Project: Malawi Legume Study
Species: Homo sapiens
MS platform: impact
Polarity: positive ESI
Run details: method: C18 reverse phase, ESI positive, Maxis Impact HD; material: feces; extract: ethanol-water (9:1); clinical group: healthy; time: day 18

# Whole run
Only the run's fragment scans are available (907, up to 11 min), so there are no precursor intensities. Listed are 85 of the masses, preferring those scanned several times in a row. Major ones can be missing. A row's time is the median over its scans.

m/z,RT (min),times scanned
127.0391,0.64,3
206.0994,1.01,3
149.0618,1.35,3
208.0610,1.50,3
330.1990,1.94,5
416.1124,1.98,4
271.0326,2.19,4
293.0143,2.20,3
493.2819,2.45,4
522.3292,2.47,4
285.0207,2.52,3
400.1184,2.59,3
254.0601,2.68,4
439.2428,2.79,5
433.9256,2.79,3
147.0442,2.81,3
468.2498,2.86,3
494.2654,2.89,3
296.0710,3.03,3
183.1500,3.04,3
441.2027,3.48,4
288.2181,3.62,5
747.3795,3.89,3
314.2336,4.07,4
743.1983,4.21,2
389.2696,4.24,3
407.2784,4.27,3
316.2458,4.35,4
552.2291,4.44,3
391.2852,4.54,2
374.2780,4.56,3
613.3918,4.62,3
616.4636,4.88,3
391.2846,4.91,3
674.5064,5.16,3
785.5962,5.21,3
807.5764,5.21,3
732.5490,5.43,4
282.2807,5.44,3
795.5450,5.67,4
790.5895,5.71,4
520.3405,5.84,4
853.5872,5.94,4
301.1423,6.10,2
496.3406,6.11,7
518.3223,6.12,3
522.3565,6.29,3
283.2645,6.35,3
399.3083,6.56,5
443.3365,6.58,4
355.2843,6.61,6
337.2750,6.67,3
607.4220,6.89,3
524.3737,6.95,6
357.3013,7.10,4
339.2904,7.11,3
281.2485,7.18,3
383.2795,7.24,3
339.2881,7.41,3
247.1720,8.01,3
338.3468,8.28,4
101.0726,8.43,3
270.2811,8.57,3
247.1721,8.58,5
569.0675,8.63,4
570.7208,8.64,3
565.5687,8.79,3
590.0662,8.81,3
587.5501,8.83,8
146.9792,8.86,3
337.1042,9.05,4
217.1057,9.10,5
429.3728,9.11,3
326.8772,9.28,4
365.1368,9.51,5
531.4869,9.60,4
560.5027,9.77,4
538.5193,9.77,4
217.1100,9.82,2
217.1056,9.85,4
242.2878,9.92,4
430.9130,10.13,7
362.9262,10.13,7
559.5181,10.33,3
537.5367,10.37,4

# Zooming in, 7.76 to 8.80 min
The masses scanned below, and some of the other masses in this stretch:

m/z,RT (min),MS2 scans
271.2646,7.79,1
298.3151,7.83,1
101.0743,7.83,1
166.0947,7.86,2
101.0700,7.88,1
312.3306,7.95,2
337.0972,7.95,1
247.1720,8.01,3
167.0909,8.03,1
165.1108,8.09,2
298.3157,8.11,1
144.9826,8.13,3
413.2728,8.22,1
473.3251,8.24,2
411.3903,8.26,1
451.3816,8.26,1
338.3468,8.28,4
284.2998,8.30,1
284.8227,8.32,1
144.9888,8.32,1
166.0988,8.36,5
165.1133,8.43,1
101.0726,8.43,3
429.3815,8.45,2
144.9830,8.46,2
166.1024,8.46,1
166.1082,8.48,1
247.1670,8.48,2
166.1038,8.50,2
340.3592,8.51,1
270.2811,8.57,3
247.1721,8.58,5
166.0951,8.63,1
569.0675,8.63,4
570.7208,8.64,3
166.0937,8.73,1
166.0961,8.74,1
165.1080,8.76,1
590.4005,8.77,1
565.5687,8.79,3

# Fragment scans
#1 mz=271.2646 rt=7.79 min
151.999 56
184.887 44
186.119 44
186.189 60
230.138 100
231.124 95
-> Ion formula probably C17H35O2+. This scan alone may not settle the call.

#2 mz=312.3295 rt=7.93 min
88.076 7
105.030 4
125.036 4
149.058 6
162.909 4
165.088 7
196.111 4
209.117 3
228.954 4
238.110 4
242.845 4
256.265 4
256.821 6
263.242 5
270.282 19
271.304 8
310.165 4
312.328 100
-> Mass differences fit C3H6 to 270.282. Fragments with one fitting formula: 88.076 C4H10NO+.

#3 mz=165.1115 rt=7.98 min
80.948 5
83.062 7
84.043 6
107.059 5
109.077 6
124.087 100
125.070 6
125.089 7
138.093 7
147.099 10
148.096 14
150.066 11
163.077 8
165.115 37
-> Ion formula probably C6H14N4Na+. This ion alone may not settle the call.
Assigned peaks:
  107.059 C4H8N2Na+ (loss of C2H6N2)
  109.077 C6H9N2+
  124.087 C6H10N3+

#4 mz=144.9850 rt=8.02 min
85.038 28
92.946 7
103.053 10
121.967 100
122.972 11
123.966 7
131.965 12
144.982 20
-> Likely inorganic or metal-containing ion. This scan alone may not settle the call.

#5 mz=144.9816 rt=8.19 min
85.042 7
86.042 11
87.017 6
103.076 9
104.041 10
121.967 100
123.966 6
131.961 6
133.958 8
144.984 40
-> Ion formula probably C2H7ClO3P+. This scan alone may not settle the call. Some main peaks are unassigned, so the spectrum may be mixed.

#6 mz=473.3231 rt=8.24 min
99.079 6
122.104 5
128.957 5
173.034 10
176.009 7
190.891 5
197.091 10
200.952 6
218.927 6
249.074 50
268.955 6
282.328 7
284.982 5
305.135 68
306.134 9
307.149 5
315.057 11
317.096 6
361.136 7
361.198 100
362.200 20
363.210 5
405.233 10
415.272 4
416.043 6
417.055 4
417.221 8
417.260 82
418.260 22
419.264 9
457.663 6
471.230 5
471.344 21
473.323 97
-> Formula candidates: C24H45N2O7+ 0.09. Mass differences fit C4H8 to 417.260.

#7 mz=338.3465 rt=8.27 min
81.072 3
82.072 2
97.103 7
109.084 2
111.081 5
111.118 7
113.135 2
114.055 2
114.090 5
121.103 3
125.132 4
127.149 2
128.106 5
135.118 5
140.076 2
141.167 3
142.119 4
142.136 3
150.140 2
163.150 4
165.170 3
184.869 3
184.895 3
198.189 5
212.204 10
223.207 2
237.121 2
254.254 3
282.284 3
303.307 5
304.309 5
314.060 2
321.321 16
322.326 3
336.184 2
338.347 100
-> Mass differences fit C4H8 to 282.284. Fragments with one fitting formula: 135.118 C10H15+, 125.132 C9H17+, 114.055 C5H8NO2+, 111.081 C7H11O+.

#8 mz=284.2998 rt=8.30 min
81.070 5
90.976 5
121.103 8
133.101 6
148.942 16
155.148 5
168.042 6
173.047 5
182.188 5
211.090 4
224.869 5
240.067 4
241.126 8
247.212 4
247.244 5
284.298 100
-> Fragments with one fitting formula: 81.070 C6H9+.

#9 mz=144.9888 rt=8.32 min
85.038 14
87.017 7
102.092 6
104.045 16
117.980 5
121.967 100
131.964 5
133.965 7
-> Likely inorganic or metal-containing ion.

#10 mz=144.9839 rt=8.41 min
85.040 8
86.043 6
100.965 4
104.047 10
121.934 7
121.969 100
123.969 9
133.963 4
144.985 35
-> Ion formula probably C5H2N2NaS+. This scan alone may not settle the call. Some main peaks are unassigned, so the spectrum may be mixed.

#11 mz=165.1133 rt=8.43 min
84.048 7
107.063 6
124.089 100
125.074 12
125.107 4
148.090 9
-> Ion formula probably C8H13N4+. This scan alone may not settle the call. Some main peaks are unassigned, so the spectrum may be mixed.

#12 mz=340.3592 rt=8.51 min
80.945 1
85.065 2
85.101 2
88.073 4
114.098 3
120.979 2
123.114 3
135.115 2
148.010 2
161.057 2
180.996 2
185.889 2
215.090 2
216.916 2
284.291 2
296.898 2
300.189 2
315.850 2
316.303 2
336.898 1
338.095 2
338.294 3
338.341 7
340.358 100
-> Ion formula probably C22H46NO+. This scan alone may not settle the call.

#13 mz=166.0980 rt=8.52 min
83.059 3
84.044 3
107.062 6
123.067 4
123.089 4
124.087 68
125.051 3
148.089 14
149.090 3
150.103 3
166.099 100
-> Ion C8H12N3O+, likely [M+H]+ of C8H11N3O; structure open. This scan alone may not settle the call.
Assigned peaks:
  84.044 C4H6NO+ (loss of C4H6N2)
  124.087 C6H10N3+ (loss of C2H2O)
  166.099 precursor

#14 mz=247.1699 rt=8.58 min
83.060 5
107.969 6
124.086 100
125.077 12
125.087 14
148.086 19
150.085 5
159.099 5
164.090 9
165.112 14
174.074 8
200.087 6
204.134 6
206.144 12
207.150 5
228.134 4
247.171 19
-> Ion formula probably C16H23O2+. This scan alone may not settle the call. Some main peaks are unassigned, so the spectrum may be mixed.

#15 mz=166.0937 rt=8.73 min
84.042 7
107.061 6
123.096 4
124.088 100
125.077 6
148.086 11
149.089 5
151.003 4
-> No annotation.

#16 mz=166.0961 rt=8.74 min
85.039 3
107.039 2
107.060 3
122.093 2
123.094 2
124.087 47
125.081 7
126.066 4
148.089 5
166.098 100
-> Fragments with one fitting formula: 126.066 C5H8N3O+, 107.060 C6H7N2+.

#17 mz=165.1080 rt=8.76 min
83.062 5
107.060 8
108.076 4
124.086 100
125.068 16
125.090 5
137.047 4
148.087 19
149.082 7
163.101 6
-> Unassigned.

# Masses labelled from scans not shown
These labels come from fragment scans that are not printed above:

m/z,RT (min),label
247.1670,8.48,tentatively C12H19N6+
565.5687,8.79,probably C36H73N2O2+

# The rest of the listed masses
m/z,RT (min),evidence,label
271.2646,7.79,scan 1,tentatively C17H35O2+
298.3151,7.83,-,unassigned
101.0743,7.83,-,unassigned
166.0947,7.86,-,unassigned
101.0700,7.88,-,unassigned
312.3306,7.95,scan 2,unassigned
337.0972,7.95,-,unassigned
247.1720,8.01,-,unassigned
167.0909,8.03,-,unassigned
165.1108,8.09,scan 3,tentatively C6H14N4Na+
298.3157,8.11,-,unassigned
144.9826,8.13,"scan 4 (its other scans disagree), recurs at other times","probably an inorganic or metal-containing ion (perhaps background, or a peak's tail)"
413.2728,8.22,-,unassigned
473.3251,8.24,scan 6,unassigned
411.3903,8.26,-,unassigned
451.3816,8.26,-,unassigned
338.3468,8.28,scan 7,unassigned
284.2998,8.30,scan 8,unassigned
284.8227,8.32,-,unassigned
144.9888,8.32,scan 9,probably an inorganic or metal-containing ion
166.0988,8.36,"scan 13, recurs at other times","probably C8H11N3O [M+H]+ (perhaps background, or a peak's tail)"
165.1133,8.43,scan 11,tentatively C8H13N4+ (the spectrum may be mixed)
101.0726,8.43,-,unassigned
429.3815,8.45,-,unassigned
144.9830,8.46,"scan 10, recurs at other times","tentatively C5H2N2NaS+ (the spectrum may be mixed) (perhaps background, or a peak's tail)"
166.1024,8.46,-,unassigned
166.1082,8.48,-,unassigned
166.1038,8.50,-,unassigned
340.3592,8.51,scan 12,tentatively C22H46NO+
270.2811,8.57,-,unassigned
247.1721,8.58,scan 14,tentatively C16H23O2+ (the spectrum may be mixed)
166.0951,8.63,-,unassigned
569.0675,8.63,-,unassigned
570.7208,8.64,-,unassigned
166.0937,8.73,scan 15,unassigned
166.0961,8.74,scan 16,unassigned
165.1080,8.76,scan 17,unassigned
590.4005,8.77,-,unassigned